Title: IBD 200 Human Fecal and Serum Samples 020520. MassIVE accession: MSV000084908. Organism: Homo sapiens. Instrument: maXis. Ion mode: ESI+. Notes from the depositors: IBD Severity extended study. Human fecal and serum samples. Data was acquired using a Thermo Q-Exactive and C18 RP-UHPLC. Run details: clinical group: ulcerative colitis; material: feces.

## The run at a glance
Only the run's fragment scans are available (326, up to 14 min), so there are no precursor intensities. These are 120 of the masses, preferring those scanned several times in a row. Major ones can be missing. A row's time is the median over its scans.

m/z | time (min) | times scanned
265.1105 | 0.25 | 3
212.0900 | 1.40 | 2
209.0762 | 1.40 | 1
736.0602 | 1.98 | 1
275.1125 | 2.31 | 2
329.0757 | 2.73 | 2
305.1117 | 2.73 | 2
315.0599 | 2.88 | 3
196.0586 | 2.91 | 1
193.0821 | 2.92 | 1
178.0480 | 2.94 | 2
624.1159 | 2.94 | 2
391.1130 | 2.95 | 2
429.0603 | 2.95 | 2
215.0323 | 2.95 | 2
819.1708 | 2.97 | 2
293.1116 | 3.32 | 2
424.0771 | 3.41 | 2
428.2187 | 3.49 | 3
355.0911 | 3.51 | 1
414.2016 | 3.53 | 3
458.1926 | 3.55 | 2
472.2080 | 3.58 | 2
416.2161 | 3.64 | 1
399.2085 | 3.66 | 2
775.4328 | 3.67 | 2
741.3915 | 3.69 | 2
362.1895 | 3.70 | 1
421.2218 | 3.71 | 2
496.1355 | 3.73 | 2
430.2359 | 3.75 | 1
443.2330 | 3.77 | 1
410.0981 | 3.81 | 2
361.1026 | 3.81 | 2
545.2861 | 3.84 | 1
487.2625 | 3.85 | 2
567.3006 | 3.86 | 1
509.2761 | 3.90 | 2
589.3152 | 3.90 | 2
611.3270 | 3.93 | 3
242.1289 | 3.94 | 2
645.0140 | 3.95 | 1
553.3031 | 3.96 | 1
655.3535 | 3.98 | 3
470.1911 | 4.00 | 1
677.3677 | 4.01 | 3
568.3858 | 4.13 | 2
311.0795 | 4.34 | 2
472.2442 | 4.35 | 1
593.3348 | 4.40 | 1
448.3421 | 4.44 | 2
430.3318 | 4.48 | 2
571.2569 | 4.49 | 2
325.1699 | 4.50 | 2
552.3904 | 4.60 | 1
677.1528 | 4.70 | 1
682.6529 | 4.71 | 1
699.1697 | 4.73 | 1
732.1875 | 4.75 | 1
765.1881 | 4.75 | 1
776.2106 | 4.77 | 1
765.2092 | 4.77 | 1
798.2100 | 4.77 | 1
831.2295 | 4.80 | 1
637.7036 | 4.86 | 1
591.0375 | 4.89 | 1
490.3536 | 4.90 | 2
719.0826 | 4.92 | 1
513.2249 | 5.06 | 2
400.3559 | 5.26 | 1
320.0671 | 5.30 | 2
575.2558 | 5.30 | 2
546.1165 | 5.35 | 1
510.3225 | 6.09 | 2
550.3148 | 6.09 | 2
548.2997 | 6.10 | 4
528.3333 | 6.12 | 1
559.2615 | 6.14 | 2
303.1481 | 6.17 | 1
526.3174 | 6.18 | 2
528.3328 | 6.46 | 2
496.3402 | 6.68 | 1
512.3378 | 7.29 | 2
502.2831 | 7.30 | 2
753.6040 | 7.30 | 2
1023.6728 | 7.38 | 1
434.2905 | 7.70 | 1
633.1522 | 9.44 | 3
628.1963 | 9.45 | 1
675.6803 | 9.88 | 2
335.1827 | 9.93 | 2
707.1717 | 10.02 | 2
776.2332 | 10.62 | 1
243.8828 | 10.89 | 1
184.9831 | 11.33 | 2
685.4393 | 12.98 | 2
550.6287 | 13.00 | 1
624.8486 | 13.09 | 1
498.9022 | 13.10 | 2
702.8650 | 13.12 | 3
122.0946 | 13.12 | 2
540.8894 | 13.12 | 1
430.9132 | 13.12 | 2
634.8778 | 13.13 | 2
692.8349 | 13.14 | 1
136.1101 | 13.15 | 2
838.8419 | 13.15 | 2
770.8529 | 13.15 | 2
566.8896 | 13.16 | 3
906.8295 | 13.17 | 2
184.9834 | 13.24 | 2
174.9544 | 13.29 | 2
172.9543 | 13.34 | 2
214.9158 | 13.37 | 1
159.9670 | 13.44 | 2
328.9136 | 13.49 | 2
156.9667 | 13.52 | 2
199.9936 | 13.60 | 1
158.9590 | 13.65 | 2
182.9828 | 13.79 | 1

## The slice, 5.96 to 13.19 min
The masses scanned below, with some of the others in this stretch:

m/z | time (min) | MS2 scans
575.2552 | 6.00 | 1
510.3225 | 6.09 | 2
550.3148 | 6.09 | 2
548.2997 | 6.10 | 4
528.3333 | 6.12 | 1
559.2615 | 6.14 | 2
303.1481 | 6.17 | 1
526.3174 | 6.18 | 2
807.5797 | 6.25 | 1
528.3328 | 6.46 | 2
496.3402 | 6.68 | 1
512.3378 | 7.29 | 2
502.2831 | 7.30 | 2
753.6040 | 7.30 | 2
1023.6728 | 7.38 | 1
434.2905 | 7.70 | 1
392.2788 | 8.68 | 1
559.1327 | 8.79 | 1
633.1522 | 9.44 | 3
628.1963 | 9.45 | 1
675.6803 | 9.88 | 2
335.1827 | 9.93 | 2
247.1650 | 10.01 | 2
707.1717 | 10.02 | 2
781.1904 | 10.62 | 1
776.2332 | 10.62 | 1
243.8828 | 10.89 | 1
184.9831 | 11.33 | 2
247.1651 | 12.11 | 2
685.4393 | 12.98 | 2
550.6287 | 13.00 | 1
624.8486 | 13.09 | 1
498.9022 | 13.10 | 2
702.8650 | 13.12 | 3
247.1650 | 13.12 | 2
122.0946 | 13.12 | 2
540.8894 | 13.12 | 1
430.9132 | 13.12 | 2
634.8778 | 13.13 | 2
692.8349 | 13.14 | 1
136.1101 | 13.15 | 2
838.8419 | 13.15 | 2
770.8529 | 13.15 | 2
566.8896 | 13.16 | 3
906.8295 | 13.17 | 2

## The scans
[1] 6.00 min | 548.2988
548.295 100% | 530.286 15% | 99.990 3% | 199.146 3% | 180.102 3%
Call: Best ion formula, uncertain: C33H42NO6+. A better scan would help confirm this. Confidence 0.78.
Possible structures for C33H41NO6 [M+H]+ (probability):
  Prostaglandin E2 p-benzamidophenyl ester, CCCCCC(O)C=CC1C(O)CC(=O)C1CC=CCCCC(=O)Oc1ccc(NC(=O)c2ccccc2)cc1 0.12
  not listed 0.88
Fragment ions:
  180.102 C10H14NO2+
  199.146 C15H19+
  530.286 C33H40NO5+ loss of H2O
  548.295 C33H42NO6+ (precursor)

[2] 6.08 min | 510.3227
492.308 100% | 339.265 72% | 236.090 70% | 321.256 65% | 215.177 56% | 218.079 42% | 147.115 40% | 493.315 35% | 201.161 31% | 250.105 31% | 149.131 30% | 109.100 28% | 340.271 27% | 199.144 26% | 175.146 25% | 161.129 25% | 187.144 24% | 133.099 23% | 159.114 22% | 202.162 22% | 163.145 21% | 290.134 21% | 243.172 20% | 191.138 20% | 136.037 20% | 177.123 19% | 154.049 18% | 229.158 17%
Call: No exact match. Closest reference: Taurodeoxycholic acid, CC(CCC(=O)NCCS(=O)(=O)O)C1CCC2C3CCC4CC(O)CCC4(C)C3CC(O)C12C ([M+H-H2O]+ 482.2935), shifted by +28.0313 (+C2H4). Ion formula C28H48NO5S+. The link is tentative.
Fragment ions:
  109.100 C8H13+
  133.099 C10H13+
  147.115 C11H15+
  149.131 C11H17+
  154.049 C7H8NO3+
  159.114 C12H15+
  161.129 C12H17+
  163.145 C12H19+
  175.146 C13H19+
  201.161 C15H21+
  215.177 C16H23+
  243.172 C17H23O+
  250.105 C13H16NO4+
  290.134 C16H20NO4+
  321.256 C21H37S+ loss of C7H11NO5
  492.308 C28H46NO4S+ loss of H2O

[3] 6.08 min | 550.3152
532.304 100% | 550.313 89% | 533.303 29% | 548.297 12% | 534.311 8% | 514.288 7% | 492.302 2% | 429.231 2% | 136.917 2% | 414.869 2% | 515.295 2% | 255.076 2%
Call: C31H45NNaO6+; most likely C31H45NO6 as [M+Na]+. No structure assigned. Confidence 0.75.
Possible structures for C31H45NO6 [M+Na]+ (probability):
  CC(CCC(=O)Nc1ccc(O)c(C(=O)O)c1)C1CCC2C3CCC4CC(O)CCC4(C)C3CC(O)C12C (in silico) 0.14
  not listed 0.86
Fragment ions:
  532.304 C31H43NNaO5+ loss of H2O
  550.313 C31H45NNaO6+ (precursor)

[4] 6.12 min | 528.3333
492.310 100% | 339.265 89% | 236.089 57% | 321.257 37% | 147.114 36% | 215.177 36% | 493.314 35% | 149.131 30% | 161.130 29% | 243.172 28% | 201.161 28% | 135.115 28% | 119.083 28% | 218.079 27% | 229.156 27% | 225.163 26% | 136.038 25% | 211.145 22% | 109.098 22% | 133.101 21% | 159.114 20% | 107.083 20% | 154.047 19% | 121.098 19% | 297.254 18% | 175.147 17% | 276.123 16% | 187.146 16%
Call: Elutes with scan 3, and the two masses fit one molecule, C31H45NO6, as [M+Na]+ there and [M+H]+ here. The ion is then C31H46NO6+.
Possible structures for C31H45NO6 [M+H]+ (probability):
  CC(CCC(=O)Nc1ccc(O)c(C(=O)O)c1)C1CCC2C3CCC4CC(O)CCC4(C)C3CC(O)C12C (in silico) 0.18
  CC(CCC(=O)Nc1ccc(O)c(C(=O)O)c1)C1CCC2C3C(O)CC4CC(O)CCC4(C)C3CCC12C 0.06
  not listed 0.76
Fragment ions:
  107.083 C8H11+
  119.083 C9H11+
  121.098 C9H13+
  133.101 C10H13+
  135.115 C10H15+
  136.038 C7H6NO2+
  147.114 C11H15+
  149.131 C11H17+
  159.114 C12H15+
  161.130 C12H17+
  175.147 C13H19+
  187.146 C14H19+
  201.161 C15H21+
  211.145 C16H19+
  215.177 C16H23+
  218.079 C12H12NO3+
  225.163 C17H21+
  229.156 C16H21O+
  236.089 C12H14NO4+
  243.172 C17H23O+
  276.123 C15H18NO4+
  297.254 C22H33+
  321.257 C24H33+
  339.265 C24H35O+ loss of C7H11NO5
  492.310 C31H42NO4+ loss of 2 H2O

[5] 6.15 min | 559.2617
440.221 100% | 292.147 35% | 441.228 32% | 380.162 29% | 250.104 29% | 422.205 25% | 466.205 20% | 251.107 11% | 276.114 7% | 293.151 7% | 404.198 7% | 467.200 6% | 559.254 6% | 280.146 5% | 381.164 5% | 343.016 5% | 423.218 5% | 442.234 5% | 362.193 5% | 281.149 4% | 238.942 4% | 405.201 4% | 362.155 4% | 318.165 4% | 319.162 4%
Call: C33H36FN2O5+; most likely C33H35FN2O5 as [M+H]+. No structure assigned. Confidence 0.97. Likely class: Pyrroles.
Fragment ions:
  280.146 C19H19FN+
  292.147 C20H19FN+
  467.200 C31H28FO3+ loss of C2H8N2O2
  559.254 C33H36FN2O5+ (precursor)

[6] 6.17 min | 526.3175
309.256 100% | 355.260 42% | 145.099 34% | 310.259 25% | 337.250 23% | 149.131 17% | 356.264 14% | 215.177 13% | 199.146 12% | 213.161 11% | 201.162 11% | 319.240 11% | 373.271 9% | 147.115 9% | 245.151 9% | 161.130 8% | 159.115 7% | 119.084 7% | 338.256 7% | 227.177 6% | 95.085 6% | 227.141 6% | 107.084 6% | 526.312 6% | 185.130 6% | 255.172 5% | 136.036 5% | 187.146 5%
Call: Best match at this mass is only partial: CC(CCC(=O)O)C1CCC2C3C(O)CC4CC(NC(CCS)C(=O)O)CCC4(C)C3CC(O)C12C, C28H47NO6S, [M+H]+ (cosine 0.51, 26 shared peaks). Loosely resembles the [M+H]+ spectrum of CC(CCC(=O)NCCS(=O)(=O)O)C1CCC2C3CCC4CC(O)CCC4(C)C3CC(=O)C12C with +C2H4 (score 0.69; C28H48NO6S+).

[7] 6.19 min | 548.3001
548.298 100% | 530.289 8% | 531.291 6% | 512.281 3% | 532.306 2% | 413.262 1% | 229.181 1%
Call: Best ion formula, uncertain: C33H42NO6+. A better scan would help confirm this. Confidence 0.75.
Possible structures for C33H41NO6 [M+H]+ (probability):
  Prostaglandin E2 p-benzamidophenyl ester, CCCCCC(O)C=CC1C(O)CC(=O)C1CC=CCCCC(=O)Oc1ccc(NC(=O)c2ccccc2)cc1 0.12
  not listed 0.88
Fragment ions:
  413.262 C26H37O4+ loss of C7H5NO2
  512.281 C33H38NO4+ loss of 2 H2O
  530.289 C33H40NO5+ loss of H2O
  548.298 C33H42NO6+ (precursor)

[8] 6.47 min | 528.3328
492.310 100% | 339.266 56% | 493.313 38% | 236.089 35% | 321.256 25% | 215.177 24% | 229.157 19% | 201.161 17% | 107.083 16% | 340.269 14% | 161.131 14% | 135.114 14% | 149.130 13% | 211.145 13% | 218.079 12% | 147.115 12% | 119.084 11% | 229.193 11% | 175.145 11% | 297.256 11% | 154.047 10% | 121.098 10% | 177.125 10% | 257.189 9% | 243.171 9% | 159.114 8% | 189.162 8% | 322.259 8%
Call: C31H46NO6+; most likely C31H45NO6 as [M+H]+. No structure assigned. Confidence 0.98.
Possible structures for C31H45NO6 [M+H]+ (probability):
  CC(CCC(=O)Nc1ccc(O)c(C(=O)O)c1)C1CCC2C3CCC4CC(O)CCC4(C)C3CC(O)C12C (in silico) 0.18
  CC(CCC(=O)Nc1ccc(O)c(C(=O)O)c1)C1CCC2C3C(O)CC4CC(O)CCC4(C)C3CCC12C 0.06
  not listed 0.76
Fragment ions:
  107.083 C8H11+
  119.084 C9H11+
  135.114 C10H15+
  147.115 C11H15+
  149.130 C11H17+
  154.047 C7H8NO3+
  159.114 C12H15+
  161.131 C12H17+
  175.145 C13H19+
  177.125 C12H17O+
  189.162 C14H21+
  201.161 C15H21+
  211.145 C16H19+
  215.177 C16H23+
  218.079 C12H12NO3+
  229.157 C16H21O+
  229.193 C17H25+
  236.089 C12H14NO4+
  243.171 C17H23O+
  257.189 C18H25O+
  297.256 C22H33+
  321.256 C24H33+
  339.266 C24H35O+ loss of C7H11NO5
  492.310 C31H42NO4+ loss of 2 H2O

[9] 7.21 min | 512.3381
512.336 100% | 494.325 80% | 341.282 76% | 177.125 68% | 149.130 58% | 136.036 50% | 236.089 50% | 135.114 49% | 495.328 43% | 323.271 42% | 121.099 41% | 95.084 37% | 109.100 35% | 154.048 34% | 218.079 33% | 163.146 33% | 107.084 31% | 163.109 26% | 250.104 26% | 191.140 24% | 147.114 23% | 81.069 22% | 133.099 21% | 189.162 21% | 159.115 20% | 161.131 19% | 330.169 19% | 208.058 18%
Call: C31H46NO5+; most likely C31H45NO5 as [M+H]+. No structure assigned. Confidence 0.96.
Possible structures for C31H45NO5 [M+H]+ (probability):
  CC(CCC(=O)Nc1ccc(O)c(C(=O)O)c1)C1CCC2C3CCC4CC(O)CCC4(C)C3CCC12C (in silico) 0.20
  CC(CCC(=O)Nc1ccc(O)c(C(=O)O)c1)C1CCC2C3C(O)CC4CCCCC4(C)C3CCC12C 0.05
  not listed 0.75
Fragment ions:
  81.069 C6H9+
  95.084 C7H11+
  107.084 C8H11+
  109.100 C8H13+
  121.099 C9H13+
  133.099 C10H13+
  135.114 C10H15+
  136.036 C7H6NO2+
  149.130 C11H17+
  154.048 C7H8NO3+
  159.115 C12H15+
  161.131 C12H17+
  163.109 C11H15O+
  163.146 C12H19+
  177.125 C12H17O+
  189.162 C14H21+
  191.140 C13H19O+
  208.058 C10H10NO4+
  218.079 C12H12NO3+
  236.089 C12H14NO4+
  250.104 C13H16NO4+
  323.271 C24H35+ loss of C7H11NO5
  330.169 C19H24NO4+ loss of C12H22O
  341.282 C24H37O+ loss of C7H9NO4
  494.325 C31H44NO4+ loss of H2O
  512.336 C31H46NO5+ (precursor)

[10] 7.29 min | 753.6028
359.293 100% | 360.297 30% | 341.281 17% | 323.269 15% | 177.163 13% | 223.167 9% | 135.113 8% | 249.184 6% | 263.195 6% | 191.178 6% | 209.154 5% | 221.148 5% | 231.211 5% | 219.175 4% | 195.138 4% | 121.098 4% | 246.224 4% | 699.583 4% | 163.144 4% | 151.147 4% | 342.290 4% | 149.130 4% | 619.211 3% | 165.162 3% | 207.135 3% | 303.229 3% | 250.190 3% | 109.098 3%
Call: Ion formula C48H81O6+; adduct and structure open. Confidence 1.00. Likely class: Steroids and steroid derivatives.
Fragment ions:
  177.163 C13H21+
  191.178 C14H23+
  195.138 C12H19O2+
  209.154 C13H21O2+
  219.175 C15H23O+
  223.167 C14H23O2+
  231.211 C17H27+
  249.184 C16H25O2+
  263.195 C17H27O2+
  323.269 C24H35+
  341.281 C24H37O+
  359.293 C24H39O2+
  699.583 C45H79O5+ loss of C3H2O

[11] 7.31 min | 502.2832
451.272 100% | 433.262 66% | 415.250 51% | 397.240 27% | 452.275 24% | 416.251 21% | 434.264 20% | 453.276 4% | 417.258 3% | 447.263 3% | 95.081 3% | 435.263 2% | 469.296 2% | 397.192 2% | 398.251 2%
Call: Formula candidates: C25H44NO7S+, score 0.13.

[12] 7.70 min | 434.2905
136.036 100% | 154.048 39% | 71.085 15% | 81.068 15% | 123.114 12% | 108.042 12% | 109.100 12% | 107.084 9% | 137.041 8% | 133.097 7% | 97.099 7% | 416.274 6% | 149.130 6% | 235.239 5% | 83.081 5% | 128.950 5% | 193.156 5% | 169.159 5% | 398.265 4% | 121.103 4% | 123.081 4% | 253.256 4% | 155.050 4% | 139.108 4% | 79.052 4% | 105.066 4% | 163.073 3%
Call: C25H40NO5+; most likely C25H39NO5 as [M+H]+. No structure assigned. Confidence 0.90.
Fragment ions:
  71.085 C5H11+
  81.068 C6H9+
  97.099 C7H13+
  107.084 C8H11+
  108.042 C6H6NO+
  109.100 C8H13+
  149.130 C11H17+
  154.048 C7H8NO3+
  169.159 C11H21O+
  193.156 C13H21O+
  235.239 C17H31+ loss of C8H9NO5
  398.265 C25H36NO3+ loss of 2 H2O
  416.274 C25H38NO4+ loss of H2O

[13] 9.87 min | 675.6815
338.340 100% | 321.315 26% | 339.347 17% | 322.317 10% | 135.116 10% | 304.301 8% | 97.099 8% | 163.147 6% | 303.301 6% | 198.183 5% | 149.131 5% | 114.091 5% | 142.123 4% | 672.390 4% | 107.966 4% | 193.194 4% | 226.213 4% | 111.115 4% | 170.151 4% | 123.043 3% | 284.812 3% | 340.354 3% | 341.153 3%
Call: Ion formula C44H87N2O2+; adduct and structure open. Confidence 0.99.
Fragment ions:
  97.099 C7H13+
  114.091 C6H12NO+
  135.116 C10H15+
  142.123 C8H16NO+
  149.131 C11H17+
  163.147 C12H19+
  198.183 C12H24NO+
  304.301 C21H38N+
  321.315 C22H41O+
  338.340 C22H44NO+

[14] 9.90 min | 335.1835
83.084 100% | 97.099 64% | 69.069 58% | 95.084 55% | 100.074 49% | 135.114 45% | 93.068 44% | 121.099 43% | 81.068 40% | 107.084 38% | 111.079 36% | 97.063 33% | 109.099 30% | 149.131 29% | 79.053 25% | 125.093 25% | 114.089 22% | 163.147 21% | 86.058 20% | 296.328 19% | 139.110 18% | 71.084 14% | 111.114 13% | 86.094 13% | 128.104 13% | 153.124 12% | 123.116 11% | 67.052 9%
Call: Small ions: 97.099 C7H13+, 86.094 C5H12N+, 86.058 C4H8NO+, 83.084 C6H11+, 71.084 C5H11+, 69.069 C5H9+.

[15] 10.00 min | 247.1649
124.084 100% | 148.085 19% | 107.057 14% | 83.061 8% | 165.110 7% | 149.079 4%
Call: Best ion formula, uncertain: C12H19N6+. Confidence 0.74.
Fragment ions:
  83.061 C4H7N2+ loss of C8H12N4
  124.084 C6H10N3+ loss of C6H9N3
  148.085 C8H10N3+ loss of C4H9N3
  165.110 C8H13N4+ loss of C4H6N2

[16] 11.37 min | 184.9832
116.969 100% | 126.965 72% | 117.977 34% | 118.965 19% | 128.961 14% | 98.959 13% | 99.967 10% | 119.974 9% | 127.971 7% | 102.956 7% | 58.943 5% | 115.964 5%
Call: Reads as inorganic or metal-containing ion. Confidence 0.80.

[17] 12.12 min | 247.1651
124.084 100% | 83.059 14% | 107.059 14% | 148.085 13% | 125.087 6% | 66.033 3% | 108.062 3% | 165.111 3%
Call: Best ion formula, uncertain: C12H19N6+. Confidence 0.74.
Fragment ions:
  83.059 C4H7N2+ loss of C8H12N4
  107.059 C6H7N2+ loss of C6H12N4
  124.084 C6H10N3+ loss of C6H9N3
  148.085 C8H10N3+ loss of C4H9N3

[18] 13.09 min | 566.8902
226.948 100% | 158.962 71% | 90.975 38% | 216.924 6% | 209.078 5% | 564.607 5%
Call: Reads as salt cluster ion. Confidence 0.80.

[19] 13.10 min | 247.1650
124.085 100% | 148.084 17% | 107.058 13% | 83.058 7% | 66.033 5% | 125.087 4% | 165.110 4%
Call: Best ion formula, uncertain: C12H19N6+. Confidence 0.74.
Fragment ions:
  66.033 C4H4N+ loss of C8H15N5
  83.058 C4H7N2+ loss of C8H12N4
  107.058 C6H7N2+ loss of C6H12N4
  124.085 C6H10N3+ loss of C6H9N3
  148.084 C8H10N3+ loss of C4H9N3

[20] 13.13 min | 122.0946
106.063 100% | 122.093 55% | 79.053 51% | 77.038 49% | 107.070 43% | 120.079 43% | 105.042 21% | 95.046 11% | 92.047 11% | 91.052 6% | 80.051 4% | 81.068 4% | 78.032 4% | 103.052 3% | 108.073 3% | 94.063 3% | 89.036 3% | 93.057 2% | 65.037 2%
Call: Level 3: C8H11N | [M+H]+ | 3,4-Dimethylaniline or isomer | Cc1ccc(N)cc1C The spectrum does not separate it from 2,4-Dimethylaniline (Cc1ccc(N)c(C)c1).
Fragment ions:
  65.037 C5H5+ loss of C3H7N
  77.038 C6H5+ loss of C2H7N
  79.053 C6H7+ loss of C2H5N
  106.063 C7H8N+ loss of CH4

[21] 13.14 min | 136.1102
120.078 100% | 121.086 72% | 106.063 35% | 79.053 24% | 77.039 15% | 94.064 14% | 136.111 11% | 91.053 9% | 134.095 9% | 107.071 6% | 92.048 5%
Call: Ion formula C9H14N+; adduct and structure open. Confidence 0.92.
Fragment ions:
  77.039 C6H5+ loss of C3H9N
  79.053 C6H7+ loss of C3H7N
  91.053 C7H7+ loss of C2H7N
  92.048 C6H6N+ loss of C3H8
  94.064 C6H8N+ loss of C3H6
  106.063 C7H8N+ loss of C2H6
  120.078 C8H10N+ loss of CH4
  136.111 C9H14N+ (precursor)

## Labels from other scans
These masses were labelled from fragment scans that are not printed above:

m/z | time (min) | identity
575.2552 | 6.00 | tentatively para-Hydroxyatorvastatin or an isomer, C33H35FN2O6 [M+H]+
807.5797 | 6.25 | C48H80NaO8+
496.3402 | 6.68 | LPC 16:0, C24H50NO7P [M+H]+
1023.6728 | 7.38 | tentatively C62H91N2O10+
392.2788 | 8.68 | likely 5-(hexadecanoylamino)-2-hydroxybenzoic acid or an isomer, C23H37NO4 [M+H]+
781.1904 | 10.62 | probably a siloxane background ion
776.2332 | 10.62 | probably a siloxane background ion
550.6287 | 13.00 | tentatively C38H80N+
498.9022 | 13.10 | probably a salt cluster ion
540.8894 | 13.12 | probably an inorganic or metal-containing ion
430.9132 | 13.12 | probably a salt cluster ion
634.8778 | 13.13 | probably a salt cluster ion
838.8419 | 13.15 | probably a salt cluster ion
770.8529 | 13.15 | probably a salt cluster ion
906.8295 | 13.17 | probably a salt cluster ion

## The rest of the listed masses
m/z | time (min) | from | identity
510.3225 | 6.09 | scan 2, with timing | C28H48NO5S+, though it may just be [M+H-H2O]+ of the molecule that gives 528.3333 (C31H45NO6)
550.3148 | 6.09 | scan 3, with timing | probably [M+Na]+ of the molecule that gives 528.3333 (C31H45NO6)
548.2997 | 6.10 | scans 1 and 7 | tentatively C33H42NO6+
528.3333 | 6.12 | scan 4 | probably C31H45NO6 [M+H]+
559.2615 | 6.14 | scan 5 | probably C33H35FN2O5 [M+H]+
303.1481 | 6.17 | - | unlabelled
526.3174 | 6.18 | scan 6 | unlabelled
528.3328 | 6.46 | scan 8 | probably C31H45NO6 [M+H]+
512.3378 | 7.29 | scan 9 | probably C31H45NO5 [M+H]+
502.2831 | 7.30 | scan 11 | unlabelled
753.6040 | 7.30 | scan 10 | C48H81O6+
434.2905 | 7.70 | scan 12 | probably C25H39NO5 [M+H]+
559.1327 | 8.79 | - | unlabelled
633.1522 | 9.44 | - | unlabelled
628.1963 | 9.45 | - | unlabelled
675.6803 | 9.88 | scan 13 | C44H87N2O2+
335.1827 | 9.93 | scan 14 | unlabelled
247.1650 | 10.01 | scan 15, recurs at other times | tentatively C12H19N6+ (perhaps background, or a peak's tail)
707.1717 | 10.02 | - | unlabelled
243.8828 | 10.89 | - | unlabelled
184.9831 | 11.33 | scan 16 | probably an inorganic or metal-containing ion
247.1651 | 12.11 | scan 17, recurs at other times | tentatively C12H19N6+ (perhaps background, or a peak's tail)
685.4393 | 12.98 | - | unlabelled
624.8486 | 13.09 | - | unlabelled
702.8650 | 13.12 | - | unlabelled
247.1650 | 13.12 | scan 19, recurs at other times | tentatively C12H19N6+ (perhaps background, or a peak's tail)
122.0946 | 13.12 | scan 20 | tentatively 3,4-Dimethylaniline or an isomer, C8H11N [M+H]+, usually a lab contaminant
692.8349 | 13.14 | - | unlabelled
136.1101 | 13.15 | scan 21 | C9H14N+
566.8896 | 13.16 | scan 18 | probably a salt cluster ion

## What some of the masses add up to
- At 6.12 min, 2 masses probably come from one molecule, C31H45NO6: 528.3333 [M+H]+ and 550.3148 [M+Na]+.